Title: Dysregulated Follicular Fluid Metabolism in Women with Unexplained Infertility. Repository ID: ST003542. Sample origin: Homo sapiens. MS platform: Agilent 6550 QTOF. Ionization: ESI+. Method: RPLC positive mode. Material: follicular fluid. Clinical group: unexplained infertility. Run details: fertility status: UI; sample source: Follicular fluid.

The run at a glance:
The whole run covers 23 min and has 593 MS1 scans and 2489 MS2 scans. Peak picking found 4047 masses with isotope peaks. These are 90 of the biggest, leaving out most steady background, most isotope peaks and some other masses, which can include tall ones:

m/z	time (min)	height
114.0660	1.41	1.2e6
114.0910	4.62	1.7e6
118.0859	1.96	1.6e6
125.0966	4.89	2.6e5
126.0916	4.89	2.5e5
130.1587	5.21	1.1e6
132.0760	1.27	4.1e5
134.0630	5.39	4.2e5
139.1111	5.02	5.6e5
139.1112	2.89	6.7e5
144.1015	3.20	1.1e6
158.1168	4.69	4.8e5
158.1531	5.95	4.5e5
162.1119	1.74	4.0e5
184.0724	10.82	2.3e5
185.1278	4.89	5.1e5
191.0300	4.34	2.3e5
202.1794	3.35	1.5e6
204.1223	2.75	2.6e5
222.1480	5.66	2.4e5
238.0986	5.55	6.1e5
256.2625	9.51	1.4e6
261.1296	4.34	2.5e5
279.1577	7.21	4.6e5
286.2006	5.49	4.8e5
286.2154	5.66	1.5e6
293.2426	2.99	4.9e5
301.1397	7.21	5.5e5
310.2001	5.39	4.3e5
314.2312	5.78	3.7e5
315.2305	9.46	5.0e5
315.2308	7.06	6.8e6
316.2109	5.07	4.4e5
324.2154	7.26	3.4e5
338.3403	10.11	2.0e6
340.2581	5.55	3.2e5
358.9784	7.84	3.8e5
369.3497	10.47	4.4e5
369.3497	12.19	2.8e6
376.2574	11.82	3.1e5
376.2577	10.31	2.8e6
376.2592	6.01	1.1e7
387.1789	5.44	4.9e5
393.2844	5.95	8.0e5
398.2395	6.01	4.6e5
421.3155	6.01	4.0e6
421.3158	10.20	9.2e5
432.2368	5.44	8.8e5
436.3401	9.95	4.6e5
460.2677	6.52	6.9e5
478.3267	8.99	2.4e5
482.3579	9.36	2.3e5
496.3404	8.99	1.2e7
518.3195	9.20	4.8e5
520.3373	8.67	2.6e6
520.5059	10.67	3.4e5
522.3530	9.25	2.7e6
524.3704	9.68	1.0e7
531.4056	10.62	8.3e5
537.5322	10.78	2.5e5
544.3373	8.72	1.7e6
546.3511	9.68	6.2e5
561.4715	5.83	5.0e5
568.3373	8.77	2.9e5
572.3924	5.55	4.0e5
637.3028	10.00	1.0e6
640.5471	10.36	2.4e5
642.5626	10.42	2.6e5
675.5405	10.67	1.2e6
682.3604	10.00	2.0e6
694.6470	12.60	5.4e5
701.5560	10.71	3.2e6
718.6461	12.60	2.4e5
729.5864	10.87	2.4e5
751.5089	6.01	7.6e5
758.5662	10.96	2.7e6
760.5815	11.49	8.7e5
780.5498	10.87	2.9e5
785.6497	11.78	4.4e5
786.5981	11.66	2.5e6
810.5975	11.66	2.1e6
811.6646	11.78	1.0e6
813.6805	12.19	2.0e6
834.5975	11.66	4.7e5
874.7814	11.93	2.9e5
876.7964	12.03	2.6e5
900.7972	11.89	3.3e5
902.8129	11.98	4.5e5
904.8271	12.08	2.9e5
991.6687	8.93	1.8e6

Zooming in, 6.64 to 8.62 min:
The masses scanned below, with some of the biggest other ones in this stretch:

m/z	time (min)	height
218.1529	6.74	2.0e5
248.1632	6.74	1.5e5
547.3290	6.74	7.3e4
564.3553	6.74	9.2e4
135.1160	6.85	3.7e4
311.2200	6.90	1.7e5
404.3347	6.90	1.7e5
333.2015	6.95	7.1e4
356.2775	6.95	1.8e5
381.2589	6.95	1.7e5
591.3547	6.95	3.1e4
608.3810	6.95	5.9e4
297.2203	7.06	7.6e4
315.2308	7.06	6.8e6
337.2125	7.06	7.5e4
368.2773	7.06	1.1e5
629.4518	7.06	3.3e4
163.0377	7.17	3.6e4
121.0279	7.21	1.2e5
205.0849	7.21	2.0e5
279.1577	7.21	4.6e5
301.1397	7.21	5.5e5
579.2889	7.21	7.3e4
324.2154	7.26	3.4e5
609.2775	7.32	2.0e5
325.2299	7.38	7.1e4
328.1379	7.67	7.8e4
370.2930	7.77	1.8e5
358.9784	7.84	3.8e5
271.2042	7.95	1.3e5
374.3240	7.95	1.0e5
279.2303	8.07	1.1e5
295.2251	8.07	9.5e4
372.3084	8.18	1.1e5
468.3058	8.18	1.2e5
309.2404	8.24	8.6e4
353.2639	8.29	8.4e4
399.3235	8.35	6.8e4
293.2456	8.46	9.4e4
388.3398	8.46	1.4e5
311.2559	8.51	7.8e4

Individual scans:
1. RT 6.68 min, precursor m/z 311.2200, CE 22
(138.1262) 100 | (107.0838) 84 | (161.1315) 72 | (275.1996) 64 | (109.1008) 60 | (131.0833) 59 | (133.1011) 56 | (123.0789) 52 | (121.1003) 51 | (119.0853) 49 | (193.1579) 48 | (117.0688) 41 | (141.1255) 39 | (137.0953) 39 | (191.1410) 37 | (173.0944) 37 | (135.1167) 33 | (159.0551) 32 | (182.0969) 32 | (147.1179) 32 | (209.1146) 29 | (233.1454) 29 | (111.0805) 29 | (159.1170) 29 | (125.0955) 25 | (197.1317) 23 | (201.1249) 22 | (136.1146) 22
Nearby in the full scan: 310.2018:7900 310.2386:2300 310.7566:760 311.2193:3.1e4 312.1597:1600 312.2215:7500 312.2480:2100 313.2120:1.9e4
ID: Tentative composition C18H31O4+.

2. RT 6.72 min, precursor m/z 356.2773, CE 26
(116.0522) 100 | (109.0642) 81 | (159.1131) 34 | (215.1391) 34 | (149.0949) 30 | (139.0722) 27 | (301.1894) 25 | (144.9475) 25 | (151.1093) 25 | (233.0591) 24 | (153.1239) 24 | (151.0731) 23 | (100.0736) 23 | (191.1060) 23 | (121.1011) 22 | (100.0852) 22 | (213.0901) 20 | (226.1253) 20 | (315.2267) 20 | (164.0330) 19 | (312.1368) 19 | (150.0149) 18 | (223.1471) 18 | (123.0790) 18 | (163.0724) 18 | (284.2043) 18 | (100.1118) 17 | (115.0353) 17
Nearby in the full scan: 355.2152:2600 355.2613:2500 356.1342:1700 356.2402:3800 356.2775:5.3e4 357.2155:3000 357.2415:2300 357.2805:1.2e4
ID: Tentative composition C20H38NO4+. Much of the strong signal is not assigned to this ion.

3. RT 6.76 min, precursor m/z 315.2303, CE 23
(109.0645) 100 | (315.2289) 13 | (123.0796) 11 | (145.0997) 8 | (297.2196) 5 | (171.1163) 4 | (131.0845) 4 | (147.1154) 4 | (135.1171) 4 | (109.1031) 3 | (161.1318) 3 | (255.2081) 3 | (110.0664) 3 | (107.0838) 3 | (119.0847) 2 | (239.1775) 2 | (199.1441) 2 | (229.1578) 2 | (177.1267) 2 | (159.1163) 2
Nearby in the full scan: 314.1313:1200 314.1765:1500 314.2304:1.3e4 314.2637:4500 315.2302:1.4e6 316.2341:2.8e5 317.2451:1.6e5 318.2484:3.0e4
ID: Composition C21H31O2+; not identified further.
Annotated peaks: 109.0645 = C7H9O+; 123.0796 = C8H11O+; 145.0997 = C11H13+; 171.1163 = C13H15+; 297.2196 = C21H29O+ (H2O lost); 315.2289 = C21H31O2+ (precursor)

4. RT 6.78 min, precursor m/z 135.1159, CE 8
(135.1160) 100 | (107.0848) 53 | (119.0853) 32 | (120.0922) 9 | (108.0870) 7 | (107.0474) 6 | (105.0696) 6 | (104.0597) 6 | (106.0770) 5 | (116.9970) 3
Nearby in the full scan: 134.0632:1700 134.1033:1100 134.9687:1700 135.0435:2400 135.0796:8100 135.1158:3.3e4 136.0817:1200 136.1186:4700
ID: Comes out with scan 1, whose fragments include this mass, so it may be a piece broken off in the ion source. From this scan alone: Composition C10H15+; not identified further.
Annotated peaks: 105.0696 = C8H9+ (C2H6 lost); 107.0848 = C8H11+ (C2H4 lost); 119.0853 = C9H11+ (CH4 lost); 120.0922 = C9H12+•; 135.1160 = C10H15+ (precursor)

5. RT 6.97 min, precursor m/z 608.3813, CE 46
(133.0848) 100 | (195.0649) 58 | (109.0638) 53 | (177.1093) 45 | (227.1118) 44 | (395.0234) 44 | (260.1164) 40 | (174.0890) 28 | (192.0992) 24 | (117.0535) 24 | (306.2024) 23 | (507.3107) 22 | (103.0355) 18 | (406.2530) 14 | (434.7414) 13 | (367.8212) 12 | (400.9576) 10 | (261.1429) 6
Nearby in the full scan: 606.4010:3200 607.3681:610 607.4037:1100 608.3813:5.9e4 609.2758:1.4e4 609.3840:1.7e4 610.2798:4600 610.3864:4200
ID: [M+NH4]+ of C26H54O14; best candidate, uncertain: HO-PEG13-OH, OCCOCCOCCOCCOCCOCCOCCOCCOCCOCCOCCOCCOCCO. A better scan would help confirm this.
Annotated peaks: 109.0638 = C7H9O+; 117.0535 = C5H9O3+; 133.0848 = C6H13O3+; 195.0649 = C10H11O4+; 227.1118 = C8H19O7+
Structure candidates for C26H54O14 [M+NH4]+, most likely first: HO-PEG13-OH, OCCOCCOCCOCCOCCOCCOCCOCCOCCOCCOCCOCCOCCO, p=0.66; something else, p=0.34

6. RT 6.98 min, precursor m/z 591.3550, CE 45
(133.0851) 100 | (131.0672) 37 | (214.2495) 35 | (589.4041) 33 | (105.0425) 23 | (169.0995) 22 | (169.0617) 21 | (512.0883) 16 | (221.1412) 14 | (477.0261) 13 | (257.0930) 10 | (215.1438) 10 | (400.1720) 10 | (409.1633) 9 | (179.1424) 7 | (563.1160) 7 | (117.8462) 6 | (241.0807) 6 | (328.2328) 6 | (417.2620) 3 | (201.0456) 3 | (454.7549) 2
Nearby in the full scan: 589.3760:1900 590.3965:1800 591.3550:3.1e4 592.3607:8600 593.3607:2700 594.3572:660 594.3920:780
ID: Tentative composition C26H55O14+. Another ion of the same compound would help confirm this. Much of the strong signal is not assigned to this ion.

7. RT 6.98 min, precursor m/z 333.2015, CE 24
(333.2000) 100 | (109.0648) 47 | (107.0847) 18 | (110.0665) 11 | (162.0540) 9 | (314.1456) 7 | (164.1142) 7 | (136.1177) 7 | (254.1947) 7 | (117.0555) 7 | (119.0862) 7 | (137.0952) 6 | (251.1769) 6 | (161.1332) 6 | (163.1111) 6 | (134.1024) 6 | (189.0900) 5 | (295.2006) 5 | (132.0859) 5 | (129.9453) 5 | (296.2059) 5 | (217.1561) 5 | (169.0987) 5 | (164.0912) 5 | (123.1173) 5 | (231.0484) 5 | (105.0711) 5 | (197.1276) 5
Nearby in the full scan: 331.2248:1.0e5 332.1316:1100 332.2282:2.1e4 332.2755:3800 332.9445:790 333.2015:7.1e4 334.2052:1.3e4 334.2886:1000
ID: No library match. Formula: undetermined. Low-mass fragments fit 163.1111 C11H15O+, 137.0952 C9H13O+, 109.0648 C7H9O+, 107.0847 C8H11+.

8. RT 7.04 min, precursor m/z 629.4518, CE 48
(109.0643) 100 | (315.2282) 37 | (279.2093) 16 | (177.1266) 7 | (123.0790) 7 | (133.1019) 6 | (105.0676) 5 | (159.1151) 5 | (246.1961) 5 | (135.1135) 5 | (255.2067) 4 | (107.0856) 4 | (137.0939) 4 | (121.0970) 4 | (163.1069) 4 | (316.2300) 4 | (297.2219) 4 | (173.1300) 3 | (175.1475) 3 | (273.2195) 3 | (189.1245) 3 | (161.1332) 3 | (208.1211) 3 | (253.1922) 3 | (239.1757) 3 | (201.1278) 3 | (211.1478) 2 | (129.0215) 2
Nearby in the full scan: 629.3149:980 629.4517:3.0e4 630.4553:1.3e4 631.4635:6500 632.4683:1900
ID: Composition C42H61O4+; not identified further.
Annotated peaks: 107.0856 = C8H11+; 109.0643 = C7H9O+; 123.0790 = C8H11O+; 159.1151 = C12H15+; 177.1266 = C12H17O+; 279.2093 = C21H27+

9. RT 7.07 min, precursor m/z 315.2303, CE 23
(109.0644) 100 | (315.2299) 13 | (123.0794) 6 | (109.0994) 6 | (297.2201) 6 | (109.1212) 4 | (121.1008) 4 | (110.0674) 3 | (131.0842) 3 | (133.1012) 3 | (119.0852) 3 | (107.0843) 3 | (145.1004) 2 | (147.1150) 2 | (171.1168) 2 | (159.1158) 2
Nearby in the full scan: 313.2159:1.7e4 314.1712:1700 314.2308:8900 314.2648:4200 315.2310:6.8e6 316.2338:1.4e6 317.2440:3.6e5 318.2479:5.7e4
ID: Composition C21H31O2+; not identified further. Possibly formed in the source.
Annotated peaks: 109.0644 = C7H9O+; 123.0794 = C8H11O+; 297.2201 = C21H29O+ (H2O lost); 315.2299 = C21H31O2+ (precursor)

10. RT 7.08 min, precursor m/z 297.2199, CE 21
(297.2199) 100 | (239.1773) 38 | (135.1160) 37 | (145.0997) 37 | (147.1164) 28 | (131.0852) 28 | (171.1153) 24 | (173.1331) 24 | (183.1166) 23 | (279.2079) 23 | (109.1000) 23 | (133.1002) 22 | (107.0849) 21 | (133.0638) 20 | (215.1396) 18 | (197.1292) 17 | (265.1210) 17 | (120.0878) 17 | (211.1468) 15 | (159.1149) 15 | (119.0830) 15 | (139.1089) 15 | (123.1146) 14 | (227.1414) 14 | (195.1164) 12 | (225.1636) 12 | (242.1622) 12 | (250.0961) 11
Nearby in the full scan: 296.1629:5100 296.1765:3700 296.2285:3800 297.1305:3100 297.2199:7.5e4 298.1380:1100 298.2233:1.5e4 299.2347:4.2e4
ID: Composition C21H29O+; not identified further.
Annotated peaks: 107.0849 = C8H11+; 109.1000 = C8H13+; 131.0852 = C10H11+; 133.0638 = C9H9O+; 133.1002 = C10H13+; 135.1160 = C10H15+; 145.0997 = C11H13+; 147.1164 = C11H15+; 159.1149 = C12H15+; 171.1153 = C13H15+; 183.1166 = C14H15+; 195.1164 = C15H15+; 211.1468 = C16H19+ (C5H10O lost); 227.1414 = C16H19O+ (C5H10 lost); 239.1773 = C18H23+ (C3H6O lost); 279.2079 = C21H27+ (H2O lost); 297.2199 = C21H29O+ (precursor)

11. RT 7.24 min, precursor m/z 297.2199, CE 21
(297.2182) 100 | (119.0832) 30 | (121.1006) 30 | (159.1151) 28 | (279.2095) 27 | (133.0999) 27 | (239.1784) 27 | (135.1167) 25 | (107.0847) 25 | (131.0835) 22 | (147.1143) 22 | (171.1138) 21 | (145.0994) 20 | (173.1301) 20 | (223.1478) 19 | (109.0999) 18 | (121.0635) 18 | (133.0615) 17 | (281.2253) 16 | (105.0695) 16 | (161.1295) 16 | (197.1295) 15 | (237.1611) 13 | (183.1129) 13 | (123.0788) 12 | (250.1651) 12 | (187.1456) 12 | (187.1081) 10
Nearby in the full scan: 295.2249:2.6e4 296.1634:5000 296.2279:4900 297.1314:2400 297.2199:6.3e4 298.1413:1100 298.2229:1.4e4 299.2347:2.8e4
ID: Composition C21H29O+; not identified further.

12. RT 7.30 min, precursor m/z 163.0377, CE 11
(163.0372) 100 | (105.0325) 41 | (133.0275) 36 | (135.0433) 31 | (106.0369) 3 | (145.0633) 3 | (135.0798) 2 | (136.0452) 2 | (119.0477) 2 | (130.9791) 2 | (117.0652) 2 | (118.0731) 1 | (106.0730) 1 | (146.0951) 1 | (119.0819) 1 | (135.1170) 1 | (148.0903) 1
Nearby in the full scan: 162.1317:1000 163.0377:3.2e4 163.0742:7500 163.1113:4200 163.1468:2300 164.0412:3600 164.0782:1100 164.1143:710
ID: C9H7O3+; most likely C9H6O3 as [M+H]+. No structure assigned.
Annotated peaks: 105.0325 = C7H5O+ (C2H2O2 lost); 119.0477 = C8H7O+ (CO2 lost); 133.0275 = C8H5O2+ (CH2O lost); 135.0433 = C8H7O2+ (CO lost); 163.0372 = C9H7O3+ (precursor)
Structure candidates for C9H6O3 [M+H]+, most likely first: 4-Methylphthalic anhydride, Cc1ccc2c(c1)C(=O)OC2=O, p=0.07; 1a,7b-dihydrooxireno[2,3-c]isochromen-3-one, O=C1OC2OC2c2ccccc21, p=0.05; something else, p=0.88

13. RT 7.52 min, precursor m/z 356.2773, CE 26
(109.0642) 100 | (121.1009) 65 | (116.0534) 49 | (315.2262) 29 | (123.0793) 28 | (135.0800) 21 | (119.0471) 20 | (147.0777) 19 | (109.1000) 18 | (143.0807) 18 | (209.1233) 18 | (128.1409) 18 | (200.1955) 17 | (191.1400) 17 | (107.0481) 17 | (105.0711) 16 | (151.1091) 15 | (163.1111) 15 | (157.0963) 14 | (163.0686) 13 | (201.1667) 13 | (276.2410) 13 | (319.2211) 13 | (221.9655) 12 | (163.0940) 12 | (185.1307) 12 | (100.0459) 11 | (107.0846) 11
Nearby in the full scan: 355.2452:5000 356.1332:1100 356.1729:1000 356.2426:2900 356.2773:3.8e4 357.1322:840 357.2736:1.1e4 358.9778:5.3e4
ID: Tentative composition C20H38NO4+. Much of the strong signal is not assigned to this ion.

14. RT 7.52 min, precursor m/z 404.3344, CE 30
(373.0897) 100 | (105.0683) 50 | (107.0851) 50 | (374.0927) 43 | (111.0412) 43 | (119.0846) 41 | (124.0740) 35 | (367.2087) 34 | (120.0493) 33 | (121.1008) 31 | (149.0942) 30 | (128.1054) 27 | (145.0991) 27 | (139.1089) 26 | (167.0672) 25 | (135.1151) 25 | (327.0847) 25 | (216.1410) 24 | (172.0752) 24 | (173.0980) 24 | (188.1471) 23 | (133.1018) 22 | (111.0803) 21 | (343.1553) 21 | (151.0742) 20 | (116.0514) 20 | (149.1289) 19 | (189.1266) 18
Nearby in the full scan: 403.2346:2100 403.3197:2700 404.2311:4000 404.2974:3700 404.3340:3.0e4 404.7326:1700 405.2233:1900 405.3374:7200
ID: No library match. Formula: undetermined. Low-mass fragments fit 121.1008 C9H13+, 119.0846 C9H11+, 111.0803 C7H11O+, 107.0851 C8H11+.

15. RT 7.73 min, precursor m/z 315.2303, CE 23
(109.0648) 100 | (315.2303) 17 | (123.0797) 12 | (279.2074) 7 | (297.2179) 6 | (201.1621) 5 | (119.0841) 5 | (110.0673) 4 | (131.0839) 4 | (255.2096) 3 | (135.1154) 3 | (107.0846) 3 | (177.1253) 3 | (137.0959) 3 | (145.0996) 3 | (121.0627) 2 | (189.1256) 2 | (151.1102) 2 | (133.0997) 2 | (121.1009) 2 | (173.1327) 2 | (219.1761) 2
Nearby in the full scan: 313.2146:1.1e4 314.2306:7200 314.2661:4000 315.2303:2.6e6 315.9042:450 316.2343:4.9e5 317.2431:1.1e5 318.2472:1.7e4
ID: [M+H]+ of C21H30O2; best candidate, uncertain: progesterone, CC(=O)C1CCC2C3CCC4=CC(=O)CCC4(C)C3CCC12C.
Annotated peaks: 109.0648 = C7H9O+; 119.0841 = C9H11+; 123.0797 = C8H11O+; 131.0839 = C10H11+; 201.1621 = C15H21+; 315.2303 = C21H31O2+ (precursor)
Structure candidates for C21H30O2 [M+H]+, most likely first: progesterone, CC(=O)C1CCC2C3CCC4=CC(=O)CCC4(C)C3CCC12C, p=0.58; C=C1CCC(O)CC1=CC=C1CCCC2(C)C(C(C)=O)CCC12, p=0.08; CC(=O)C1CCC2C1CCC1(C)C2CCC2=CC(=O)CCC21C, p=0.07; CC(C)C12CCC3C(CCC4=CC(=O)CCC43C)C1CCC2=O, p=0.04; something else, p=0.23

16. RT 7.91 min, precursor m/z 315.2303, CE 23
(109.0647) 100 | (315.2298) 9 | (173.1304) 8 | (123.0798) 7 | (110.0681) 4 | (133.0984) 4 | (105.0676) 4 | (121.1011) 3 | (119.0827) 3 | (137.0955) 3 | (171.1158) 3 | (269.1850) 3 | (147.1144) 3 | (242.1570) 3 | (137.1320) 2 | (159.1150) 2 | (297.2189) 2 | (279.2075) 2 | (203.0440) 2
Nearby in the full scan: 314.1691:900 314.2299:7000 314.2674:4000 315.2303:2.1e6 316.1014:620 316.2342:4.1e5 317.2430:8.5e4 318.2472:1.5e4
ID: [M+H]+ of C21H30O2; a weak lead is progesterone, CC(=O)C1CCC2C3CCC4=CC(=O)CCC4(C)C3CCC12C or something close to it. A better scan would help confirm this.
Annotated peaks: 109.0647 = C7H9O+; 123.0798 = C8H11O+; 315.2298 = C21H31O2+ (precursor)
Structure candidates for C21H30O2 [M+H]+, most likely first: progesterone, CC(=O)C1CCC2C3CCC4=CC(=O)CCC4(C)C3CCC12C, p=0.47; CC(=O)C1CCC2C1CCC1(C)C2CCC2=CC(=O)CCC21C, p=0.14; C=C1CCC(O)CC1=CC=C1CCCC2(C)C(C(C)=O)CCC12, p=0.09; CC(C)C12CCC3C(CCC4=CC(=O)CCC43C)C1CCC2=O, p=0.05; CC(=O)C1CCC2C3CCC4=CCC(=O)CC4(C)C3CCC12C, p=0.03; something else, p=0.22

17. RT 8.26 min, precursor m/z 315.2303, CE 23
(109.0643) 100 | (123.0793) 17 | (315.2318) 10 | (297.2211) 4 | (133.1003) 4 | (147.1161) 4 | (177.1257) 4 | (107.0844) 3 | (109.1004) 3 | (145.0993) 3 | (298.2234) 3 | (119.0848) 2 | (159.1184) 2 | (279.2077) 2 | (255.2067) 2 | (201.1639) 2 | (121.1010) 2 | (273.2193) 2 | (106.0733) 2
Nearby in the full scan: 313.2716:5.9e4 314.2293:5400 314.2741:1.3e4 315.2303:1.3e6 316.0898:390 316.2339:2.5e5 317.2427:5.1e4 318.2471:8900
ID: [M+H]+ of C21H30O2; best candidate, uncertain: progesterone, CC(=O)C1CCC2C3CCC4=CC(=O)CCC4(C)C3CCC12C.
Annotated peaks: 109.0643 = C7H9O+; 123.0793 = C8H11O+; 133.1003 = C10H13+; 315.2318 = C21H31O2+ (precursor)
Structure candidates for C21H30O2 [M+H]+, most likely first: progesterone, CC(=O)C1CCC2C3CCC4=CC(=O)CCC4(C)C3CCC12C, p=0.58; C=C1CCC(O)CC1=CC=C1CCCC2(C)C(C(C)=O)CCC12, p=0.08; CC(=O)C1CCC2C1CCC1(C)C2CCC2=CC(=O)CCC21C, p=0.07; CC(C)C12CCC3C(CCC4=CC(=O)CCC43C)C1CCC2=O, p=0.04; something else, p=0.23

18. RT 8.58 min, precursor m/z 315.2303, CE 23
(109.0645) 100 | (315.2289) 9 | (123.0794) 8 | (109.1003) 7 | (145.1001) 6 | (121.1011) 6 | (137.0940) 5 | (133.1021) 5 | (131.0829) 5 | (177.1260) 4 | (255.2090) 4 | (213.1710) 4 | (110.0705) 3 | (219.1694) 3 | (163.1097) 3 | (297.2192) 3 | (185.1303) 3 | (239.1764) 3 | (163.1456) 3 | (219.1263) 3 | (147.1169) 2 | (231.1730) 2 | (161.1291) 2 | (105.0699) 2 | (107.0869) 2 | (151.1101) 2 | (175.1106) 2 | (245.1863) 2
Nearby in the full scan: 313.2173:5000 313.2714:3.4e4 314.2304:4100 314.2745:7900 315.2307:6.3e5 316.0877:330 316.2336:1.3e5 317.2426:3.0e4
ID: [M+H]+ of C21H30O2; best candidate, uncertain: progesterone, CC(=O)C1CCC2C3CCC4=CC(=O)CCC4(C)C3CCC12C. Class: Steroids and steroid derivatives.
Annotated peaks: 109.0645 = C7H9O+; 109.1003 = C8H13+; 121.1011 = C9H13+; 123.0794 = C8H11O+; 145.1001 = C11H13+; 177.1260 = C12H17O+; 315.2289 = C21H31O2+ (precursor)
Structure candidates for C21H30O2 [M+H]+, most likely first: progesterone, CC(=O)C1CCC2C3CCC4=CC(=O)CCC4(C)C3CCC12C, p=0.58; C=C1CCC(O)CC1=CC=C1CCCC2(C)C(C(C)=O)CCC12, p=0.08; CC(=O)C1CCC2C1CCC1(C)C2CCC2=CC(=O)CCC21C, p=0.07; CC(C)C12CCC3C(CCC4=CC(=O)CCC43C)C1CCC2=O, p=0.04; something else, p=0.23

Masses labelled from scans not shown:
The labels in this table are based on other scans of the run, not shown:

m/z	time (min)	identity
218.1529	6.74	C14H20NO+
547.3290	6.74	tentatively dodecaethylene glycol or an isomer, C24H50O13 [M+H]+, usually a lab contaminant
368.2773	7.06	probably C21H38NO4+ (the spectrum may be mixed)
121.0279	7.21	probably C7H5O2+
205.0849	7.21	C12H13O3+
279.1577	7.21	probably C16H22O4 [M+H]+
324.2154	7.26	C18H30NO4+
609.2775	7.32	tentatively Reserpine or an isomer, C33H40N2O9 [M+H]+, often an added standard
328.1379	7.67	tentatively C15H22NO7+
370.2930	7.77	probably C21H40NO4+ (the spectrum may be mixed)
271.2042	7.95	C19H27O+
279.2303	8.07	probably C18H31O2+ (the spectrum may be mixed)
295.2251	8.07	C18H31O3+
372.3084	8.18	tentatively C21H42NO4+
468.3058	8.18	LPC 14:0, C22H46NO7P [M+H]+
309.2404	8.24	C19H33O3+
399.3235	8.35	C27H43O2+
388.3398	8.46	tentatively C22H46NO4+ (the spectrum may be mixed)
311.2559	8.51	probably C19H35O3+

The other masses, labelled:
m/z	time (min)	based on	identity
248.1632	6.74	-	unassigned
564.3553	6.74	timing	probably [M+NH4]+ of the molecule that gives 547.3290 (tentatively dodecaethylene glycol or an isomer), usually a lab contaminant
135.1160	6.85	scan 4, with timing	C10H15+, probably an in-source fragment of the molecule that gives 311.2200 (tentatively C18H31O4+)
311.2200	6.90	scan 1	tentatively C18H31O4+
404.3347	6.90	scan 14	unassigned
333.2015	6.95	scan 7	unassigned
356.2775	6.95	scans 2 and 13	tentatively C20H38NO4+ (the spectrum may be mixed)
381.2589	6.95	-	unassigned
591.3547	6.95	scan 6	tentatively C26H55O14+ (the spectrum may be mixed), in a PEG-type series, so probably a contaminant
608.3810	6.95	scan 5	tentatively HO-PEG13-OH, C26H54O14 [M+NH4]+, usually a lab contaminant
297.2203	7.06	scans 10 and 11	C21H29O+
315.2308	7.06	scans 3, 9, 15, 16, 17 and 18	tentatively progesterone, C21H30O2 [M+H]+
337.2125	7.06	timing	probably [M+Na]+ of the molecule that gives 315.2308 (tentatively progesterone)
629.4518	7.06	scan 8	C42H61O4+
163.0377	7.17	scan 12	probably C9H6O3 [M+H]+
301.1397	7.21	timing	probably [M+Na]+ of the molecule that gives 279.1577 (C16H22O4)
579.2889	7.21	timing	probably [2M+Na]+ of the molecule that gives 279.1577 (C16H22O4)
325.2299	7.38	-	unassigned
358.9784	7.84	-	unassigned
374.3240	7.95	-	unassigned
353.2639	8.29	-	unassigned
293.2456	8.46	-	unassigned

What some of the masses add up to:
- At 6.74 min, 2 masses probably come from one molecule, tentatively dodecaethylene glycol or an isomer (C24H50O13), usually a lab contaminant: 547.3290 [M+H]+ and 564.3553 [M+NH4]+.
- At 7.06 min, 2 masses probably come from one molecule, tentatively progesterone (C21H30O2): 315.2308 [M+H]+ and 337.2125 [M+Na]+.
- At 7.21 min, 3 masses probably come from one molecule, C16H22O4: 279.1577 [M+H]+, 301.1397 [M+Na]+ and 579.2889 [2M+Na]+.